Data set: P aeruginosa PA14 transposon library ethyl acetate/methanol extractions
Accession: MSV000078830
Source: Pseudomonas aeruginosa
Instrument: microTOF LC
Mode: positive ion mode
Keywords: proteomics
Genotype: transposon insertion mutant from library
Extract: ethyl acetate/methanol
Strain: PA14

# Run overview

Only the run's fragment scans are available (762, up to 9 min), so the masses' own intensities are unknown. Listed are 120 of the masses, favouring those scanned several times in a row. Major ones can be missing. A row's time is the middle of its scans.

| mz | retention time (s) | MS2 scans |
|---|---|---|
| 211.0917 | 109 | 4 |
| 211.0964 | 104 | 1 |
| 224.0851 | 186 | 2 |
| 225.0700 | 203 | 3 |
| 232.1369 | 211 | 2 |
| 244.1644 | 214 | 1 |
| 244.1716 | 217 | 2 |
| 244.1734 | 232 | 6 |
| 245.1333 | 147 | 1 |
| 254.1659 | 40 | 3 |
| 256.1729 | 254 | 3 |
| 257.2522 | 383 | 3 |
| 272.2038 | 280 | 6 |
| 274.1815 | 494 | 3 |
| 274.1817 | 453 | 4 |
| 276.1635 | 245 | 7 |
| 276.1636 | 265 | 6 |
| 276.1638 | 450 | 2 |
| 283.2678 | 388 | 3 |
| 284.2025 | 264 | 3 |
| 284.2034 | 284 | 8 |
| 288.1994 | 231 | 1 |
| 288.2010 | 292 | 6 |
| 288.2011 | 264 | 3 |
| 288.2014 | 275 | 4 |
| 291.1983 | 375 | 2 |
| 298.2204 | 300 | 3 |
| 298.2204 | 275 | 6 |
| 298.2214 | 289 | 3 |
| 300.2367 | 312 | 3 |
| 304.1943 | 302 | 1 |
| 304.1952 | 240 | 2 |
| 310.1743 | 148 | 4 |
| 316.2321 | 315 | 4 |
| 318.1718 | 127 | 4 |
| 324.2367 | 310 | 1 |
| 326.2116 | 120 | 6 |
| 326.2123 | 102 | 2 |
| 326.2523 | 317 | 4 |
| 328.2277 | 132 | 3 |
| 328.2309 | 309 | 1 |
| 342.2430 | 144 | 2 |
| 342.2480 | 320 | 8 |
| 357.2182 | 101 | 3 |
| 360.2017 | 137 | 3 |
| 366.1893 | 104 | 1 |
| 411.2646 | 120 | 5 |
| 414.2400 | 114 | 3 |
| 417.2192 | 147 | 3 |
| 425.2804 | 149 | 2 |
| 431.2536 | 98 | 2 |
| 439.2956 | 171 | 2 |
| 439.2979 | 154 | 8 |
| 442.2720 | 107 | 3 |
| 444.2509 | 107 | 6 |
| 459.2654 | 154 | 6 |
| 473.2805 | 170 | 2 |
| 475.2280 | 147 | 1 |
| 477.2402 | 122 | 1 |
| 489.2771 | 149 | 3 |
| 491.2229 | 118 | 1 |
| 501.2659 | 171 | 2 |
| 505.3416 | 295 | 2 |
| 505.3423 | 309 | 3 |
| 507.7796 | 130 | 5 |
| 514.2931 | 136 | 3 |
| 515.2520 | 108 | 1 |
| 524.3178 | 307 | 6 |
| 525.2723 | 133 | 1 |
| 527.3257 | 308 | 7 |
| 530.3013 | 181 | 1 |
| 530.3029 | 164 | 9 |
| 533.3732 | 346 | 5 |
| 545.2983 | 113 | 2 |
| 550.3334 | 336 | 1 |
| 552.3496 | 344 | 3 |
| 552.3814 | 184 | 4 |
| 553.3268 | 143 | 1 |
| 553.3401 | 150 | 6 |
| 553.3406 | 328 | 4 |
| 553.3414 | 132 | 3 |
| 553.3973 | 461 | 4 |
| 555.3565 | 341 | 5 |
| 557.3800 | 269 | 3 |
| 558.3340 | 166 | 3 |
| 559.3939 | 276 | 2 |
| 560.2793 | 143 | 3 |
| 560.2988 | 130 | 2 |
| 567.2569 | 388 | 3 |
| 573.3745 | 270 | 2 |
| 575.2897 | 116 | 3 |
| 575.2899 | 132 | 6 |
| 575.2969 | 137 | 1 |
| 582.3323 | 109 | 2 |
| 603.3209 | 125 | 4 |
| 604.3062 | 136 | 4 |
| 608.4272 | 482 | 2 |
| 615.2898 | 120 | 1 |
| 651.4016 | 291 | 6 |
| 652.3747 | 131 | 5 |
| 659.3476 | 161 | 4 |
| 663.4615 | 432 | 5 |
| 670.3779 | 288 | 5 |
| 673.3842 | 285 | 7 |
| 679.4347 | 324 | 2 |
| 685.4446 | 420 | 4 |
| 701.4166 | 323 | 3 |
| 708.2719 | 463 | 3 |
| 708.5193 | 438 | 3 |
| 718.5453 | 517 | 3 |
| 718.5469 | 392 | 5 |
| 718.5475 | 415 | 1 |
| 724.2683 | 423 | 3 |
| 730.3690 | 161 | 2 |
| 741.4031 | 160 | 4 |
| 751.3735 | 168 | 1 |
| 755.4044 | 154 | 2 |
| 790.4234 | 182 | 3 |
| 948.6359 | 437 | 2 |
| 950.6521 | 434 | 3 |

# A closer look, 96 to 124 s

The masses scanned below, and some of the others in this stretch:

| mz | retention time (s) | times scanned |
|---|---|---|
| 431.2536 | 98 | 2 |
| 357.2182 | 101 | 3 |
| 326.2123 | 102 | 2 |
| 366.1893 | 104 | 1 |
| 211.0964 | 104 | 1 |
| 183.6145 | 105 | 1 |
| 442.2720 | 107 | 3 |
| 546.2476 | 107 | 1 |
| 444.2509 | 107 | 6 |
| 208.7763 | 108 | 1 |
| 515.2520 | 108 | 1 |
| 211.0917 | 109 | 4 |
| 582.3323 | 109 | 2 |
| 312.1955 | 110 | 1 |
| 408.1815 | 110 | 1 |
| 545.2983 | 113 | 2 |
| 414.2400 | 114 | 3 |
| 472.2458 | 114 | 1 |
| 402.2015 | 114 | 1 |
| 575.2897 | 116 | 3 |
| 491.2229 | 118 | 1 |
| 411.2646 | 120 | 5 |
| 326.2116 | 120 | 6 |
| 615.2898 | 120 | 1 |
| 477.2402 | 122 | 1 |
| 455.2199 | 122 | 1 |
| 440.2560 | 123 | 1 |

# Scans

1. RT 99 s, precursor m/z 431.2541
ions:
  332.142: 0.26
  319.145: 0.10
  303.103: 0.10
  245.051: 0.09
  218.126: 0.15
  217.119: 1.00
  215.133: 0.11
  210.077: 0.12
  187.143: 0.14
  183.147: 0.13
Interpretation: Ion C19H35N4O7+, likely [M+H]+ of C19H34N4O7; structure open. Class: Polypeptides. This scan alone may not settle the call.
Fragment ions:
- 332.142 C13H22N3O7+
- 245.051 C7H9N4O6+
- 217.119 C9H17N2O4+
- 210.077 C10H12NO4+
- 187.143 C9H19N2O2+

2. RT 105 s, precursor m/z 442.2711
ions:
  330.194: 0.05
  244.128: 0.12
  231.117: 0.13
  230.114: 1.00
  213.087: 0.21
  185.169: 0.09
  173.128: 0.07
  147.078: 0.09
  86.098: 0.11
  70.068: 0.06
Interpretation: Ion C20H36N5O6+, likely [M+H]+ of C20H35N5O6; structure open.
Structure candidates for C20H35N5O6 [M+H]+, most likely first:
- CCC(C)C(N)C(=O)NC(C(=O)N1CCCC1C(=O)NC(CC(N)=O)C(=O)O)C(C)C (in silico), p=6%
- CC(C)CC(N)C(=O)NC(C(=O)N1CCCC1C(=O)NC(CC(N)=O)C(=O)O)C(C)C (in silico), p=4%
- something else, p=90%
Fragment ions:
- 244.128 C10H18N3O4+
- 230.114 C9H16N3O4+
- 213.087 C9H13N2O4+
- 173.128 C8H17N2O2+
- 147.078 C5H11N2O3+
- 86.098 C5H12N+

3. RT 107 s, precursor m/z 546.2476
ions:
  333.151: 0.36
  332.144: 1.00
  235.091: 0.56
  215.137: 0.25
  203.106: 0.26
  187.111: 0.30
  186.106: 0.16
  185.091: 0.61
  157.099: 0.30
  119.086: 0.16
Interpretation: Ion C22H36N5O11+, likely [M+H]+ of C22H35N5O11; structure open. Class: Polypeptides. This scan alone may not settle the call.
Structure candidates for C22H35N5O11 [M+H]+, most likely first:
- CC(C)C(NC(=O)C(N)CC(=O)O)C(=O)N1CCCC1C(=O)NC(CO)C(=O)NC(CCC(=O)O)C(=O)O (in silico), p=17%
- something else, p=83%
Fragment ions:
- 235.091 C8H15N2O6+
- 203.106 C13H15O2+
- 187.111 C13H15O+
- 185.091 C8H13N2O3+
- 157.099 C7H13N2O2+
- 119.086 C9H11+

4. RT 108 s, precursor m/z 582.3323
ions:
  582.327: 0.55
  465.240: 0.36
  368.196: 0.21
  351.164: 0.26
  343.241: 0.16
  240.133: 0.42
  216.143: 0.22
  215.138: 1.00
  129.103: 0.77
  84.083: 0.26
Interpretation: Best ion formula, uncertain: C26H44N7O8+. This scan alone may not settle the call.
Structure candidates for C26H43N7O8 [M+H]+, most likely first:
- CC(C)C(NC(=O)C1CCCN1C(=O)C(CCCCN)NC(=O)C(CCC(N)=O)NC(=O)C1CCC(=O)N1)C(=O)O (in silico), p=11%
- something else, p=89%
Fragment ions:
- 582.327 precursor
- 368.196 C16H26N5O5+
- 215.138 C10H19N2O3+
- 129.103 C6H13N2O+

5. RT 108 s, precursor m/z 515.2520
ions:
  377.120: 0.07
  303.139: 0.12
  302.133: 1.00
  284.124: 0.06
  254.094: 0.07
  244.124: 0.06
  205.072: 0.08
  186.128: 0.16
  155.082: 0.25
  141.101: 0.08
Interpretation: Ion C21H35N6O9+, likely [M+H]+ of C21H34N6O9; structure open. This scan alone may not settle the call.
Structure candidates for C21H34N6O9 [M+H]+, most likely first:
- CC(C)C(NC(=O)C(N)CC(N)=O)C(=O)N1CCCC1C(=O)NCC(=O)NC(CCC(=O)O)C(=O)O (in silico), p=15%
- something else, p=85%
Fragment ions:
- 284.124 C12H18N3O5+
- 244.124 C5H18N5O6+
- 186.128 C13H16N+
- 155.082 C7H11N2O2+

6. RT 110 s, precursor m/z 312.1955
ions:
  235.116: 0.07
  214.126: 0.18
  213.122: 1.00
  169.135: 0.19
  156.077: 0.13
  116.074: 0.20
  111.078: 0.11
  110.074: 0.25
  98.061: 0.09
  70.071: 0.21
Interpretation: Tentatively Val-pro-pro, CC(C)C(N)C(=O)N1CCCC1C(=O)N1CCCC1C(=O)O or a related isomer (C15H25N3O4, [M+H]+). This scan alone may not settle the call.
Structure candidates for C15H25N3O4 [M+H]+, most likely first:
- Val-pro-pro, CC(C)C(N)C(=O)N1CCCC1C(=O)N1CCCC1C(=O)O, p=27%
- CCCC(N)C(=O)N1CCCC1C(=O)N1CCCC1C(=O)O (in silico), p=4%
- something else, p=69%
Fragment ions:
- 213.122 C10H17N2O3+
- 169.135 C9H17N2O+
- 156.077 C6H10N3O2+
- 98.061 C5H8NO+

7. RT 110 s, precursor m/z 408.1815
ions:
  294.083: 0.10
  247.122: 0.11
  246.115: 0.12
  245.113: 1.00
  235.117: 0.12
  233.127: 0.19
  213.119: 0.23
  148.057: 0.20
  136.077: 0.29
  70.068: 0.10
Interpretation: Tentatively Tyr-Pro-Glu, NC(Cc1ccc(O)cc1)C(=O)N1CCCC1C(=O)NC(CCC(=O)O)C(=O)O or a related isomer (C19H25N3O7, [M+H]+). This scan alone may not settle the call.
Fragment ions:
- 247.122 C17H15N2+
- 245.113 C10H17N2O5+
- 235.117 C10H19O6+
- 233.127 C13H17N2O2+
- 136.077 C8H10NO+

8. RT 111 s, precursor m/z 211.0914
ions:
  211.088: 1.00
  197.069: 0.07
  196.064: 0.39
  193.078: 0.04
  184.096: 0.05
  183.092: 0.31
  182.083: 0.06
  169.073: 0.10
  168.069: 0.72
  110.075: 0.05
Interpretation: Best ion formula, uncertain: C10H15N2OS+. This ion alone may not settle the call.

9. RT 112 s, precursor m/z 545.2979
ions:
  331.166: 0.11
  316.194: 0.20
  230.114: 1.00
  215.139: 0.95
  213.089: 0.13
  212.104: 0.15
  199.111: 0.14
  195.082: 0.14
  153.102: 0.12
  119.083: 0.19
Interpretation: Ion C23H41N6O9+, likely [M+H]+ of C23H40N6O9; structure open. This scan alone may not settle the call.
Structure candidates for C23H40N6O9 [M+H]+, most likely first:
- CC(C)C(NC(=O)C1CCCN1C(=O)C(NC(=O)C(CCC(N)=O)NC(=O)C(N)C(C)O)C(C)O)C(=O)O (in silico), p=15%
- something else, p=85%
Fragment ions:
- 230.114 C9H16N3O4+
- 215.139 C10H19N2O3+
- 212.104 C9H14N3O3+
- 199.111 C14H15O+
- 153.102 C8H13N2O+
- 119.083 C4H11N2O2+

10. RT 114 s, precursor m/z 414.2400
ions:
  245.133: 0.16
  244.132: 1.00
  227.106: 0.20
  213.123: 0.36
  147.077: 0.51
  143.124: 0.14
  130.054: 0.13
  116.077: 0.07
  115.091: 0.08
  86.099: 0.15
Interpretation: Best ion formula, uncertain: C18H32N5O6+. This scan alone may not settle the call.
Fragment ions:
- 227.106 C15H15O2+
- 213.123 C10H17N2O3+
- 147.077 C5H11N2O3+

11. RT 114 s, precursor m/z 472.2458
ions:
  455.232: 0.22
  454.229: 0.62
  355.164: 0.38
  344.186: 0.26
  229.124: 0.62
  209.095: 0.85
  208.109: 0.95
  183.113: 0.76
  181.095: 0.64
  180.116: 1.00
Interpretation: Best ion formula, uncertain: C20H34N5O8+. This scan alone may not settle the call.
Fragment ions:
- 454.229 C20H32N5O7+
- 229.124 C15H17O2+
- 209.095 C15H13O+
- 208.109 C10H14N3O2+
- 183.113 C9H15N2O2+

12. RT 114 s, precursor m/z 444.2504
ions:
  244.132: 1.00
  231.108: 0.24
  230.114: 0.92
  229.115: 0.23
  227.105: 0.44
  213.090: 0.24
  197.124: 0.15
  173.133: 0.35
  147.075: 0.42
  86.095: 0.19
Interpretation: Ion C19H34N5O7+, likely [M+H]+ of C19H33N5O7; structure open. This scan alone may not settle the call.
Structure candidates for C19H33N5O7 [M+H]+, most likely first:
- CC(C)C(NC(=O)C1CCCN1C(=O)C(NC(=O)C(N)CCC(N)=O)C(C)O)C(=O)O (in silico), p=10%
- something else, p=90%
Fragment ions:
- 231.108 C8H15N4O4+
- 230.114 C9H16N3O4+
- 229.115 C5H17N4O6+
- 213.090 C14H13O2+
- 197.124 C5H17N4O4+
- 173.133 C13H17+
- 86.095 C5H12N+

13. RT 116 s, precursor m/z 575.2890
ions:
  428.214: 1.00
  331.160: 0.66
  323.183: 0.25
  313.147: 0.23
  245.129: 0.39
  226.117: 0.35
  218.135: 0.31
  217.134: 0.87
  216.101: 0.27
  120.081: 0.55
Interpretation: Tentatively NC(=O)CCC(NC(=O)C1CCCN1C(=O)C1CCCN1C(=O)C(N)Cc1ccccc1)C(=O)NC(CO)C(=O)O or a related isomer (C27H38N6O8, [M+H]+). Class: Polypeptides. This scan alone may not settle the call.
Fragment ions:
- 245.129 C14H17N2O2+
- 217.134 C13H17N2O+
- 216.101 C13H14NO2+
- 120.081 C8H10N+

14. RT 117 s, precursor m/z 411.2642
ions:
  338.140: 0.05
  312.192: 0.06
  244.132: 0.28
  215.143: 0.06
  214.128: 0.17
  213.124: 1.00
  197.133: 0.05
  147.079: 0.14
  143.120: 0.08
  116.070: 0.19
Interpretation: Best ion formula, uncertain: C20H35N4O5+. This scan alone may not settle the call.
Structure candidates for C20H34N4O5 [M+H]+, most likely first:
- CC(C)C(N)C(=O)NC(C(=O)N1CCCC1C(=O)N1CCCC1C(=O)O)C(C)C, p=27%
- CC(C)C(N)C(=O)N1CCCC1C(=O)OC(=O)C1CCCN1C(=O)C(N)C(C)C, p=5%
- something else, p=68%
Fragment ions:
- 312.192 C15H26N3O4+
- 215.143 C15H19O+
- 213.124 C10H17N2O3+
- 197.133 C15H17+
- 147.079 C10H11O+
- 116.070 C5H10NO2+

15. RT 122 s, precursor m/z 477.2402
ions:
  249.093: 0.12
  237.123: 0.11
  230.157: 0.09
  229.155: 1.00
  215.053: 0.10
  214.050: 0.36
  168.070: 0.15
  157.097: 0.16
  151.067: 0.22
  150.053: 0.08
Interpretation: Ion C20H37N4O7S+, likely [M+H]+ of C20H36N4O7S; structure open. This scan alone may not settle the call.
Structure candidates for C20H36N4O7S [M+H]+, most likely first:
- CCC(C)C(NC(=O)C1CCCN1C(=O)C(CCS(C)=O)NC(=O)C(N)C(C)O)C(=O)O (in silico), p=7%
- CC(C)CC(NC(=O)C1CCCN1C(=O)C(CCS(C)=O)NC(=O)C(N)C(C)O)C(=O)O (in silico), p=3%
- something else, p=90%
Fragment ions:
- 237.123 C12H17N2O3+
- 229.155 C11H21N2O3+
- 168.070 C5H14NO3S+
- 157.097 C7H13N2O2+

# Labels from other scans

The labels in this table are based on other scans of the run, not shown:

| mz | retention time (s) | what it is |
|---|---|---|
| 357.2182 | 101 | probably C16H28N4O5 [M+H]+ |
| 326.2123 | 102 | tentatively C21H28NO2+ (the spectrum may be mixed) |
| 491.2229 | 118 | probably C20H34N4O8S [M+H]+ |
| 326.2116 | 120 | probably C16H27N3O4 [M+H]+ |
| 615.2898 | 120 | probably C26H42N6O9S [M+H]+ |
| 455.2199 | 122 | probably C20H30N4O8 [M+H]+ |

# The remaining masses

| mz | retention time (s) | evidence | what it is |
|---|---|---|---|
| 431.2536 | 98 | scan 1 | probably C19H34N4O7 [M+H]+ |
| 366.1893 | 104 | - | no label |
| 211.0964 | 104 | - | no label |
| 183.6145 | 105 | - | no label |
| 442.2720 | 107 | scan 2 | probably C20H35N5O6 [M+H]+ |
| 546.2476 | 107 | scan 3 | probably C22H35N5O11 [M+H]+ |
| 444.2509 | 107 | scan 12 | probably C19H33N5O7 [M+H]+ |
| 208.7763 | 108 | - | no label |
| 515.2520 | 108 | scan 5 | probably C21H34N6O9 [M+H]+ |
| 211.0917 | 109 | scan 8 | tentatively C10H15N2OS+ |
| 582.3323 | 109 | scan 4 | tentatively C26H44N7O8+ |
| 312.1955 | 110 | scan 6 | tentatively Val-pro-pro or an isomer, C15H25N3O4 [M+H]+ |
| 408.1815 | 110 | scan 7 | tentatively Tyr-Pro-Glu or an isomer, C19H25N3O7 [M+H]+ |
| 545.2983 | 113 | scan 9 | probably C23H40N6O9 [M+H]+ |
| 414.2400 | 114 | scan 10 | tentatively C18H32N5O6+ |
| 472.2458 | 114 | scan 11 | tentatively C20H34N5O8+ |
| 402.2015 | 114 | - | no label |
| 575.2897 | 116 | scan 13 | tentatively NC(=O)CCC(NC(=O)C1CCCN1C(=O)C1CCCN1C(=O)C(N)Cc1ccccc1)C(=O)NC(CO)C(=O)O or an isomer, C27H38N6O8 [M+H]+ |
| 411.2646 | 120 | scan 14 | tentatively C20H35N4O5+ |
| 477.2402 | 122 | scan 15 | probably C20H36N4O7S [M+H]+ |
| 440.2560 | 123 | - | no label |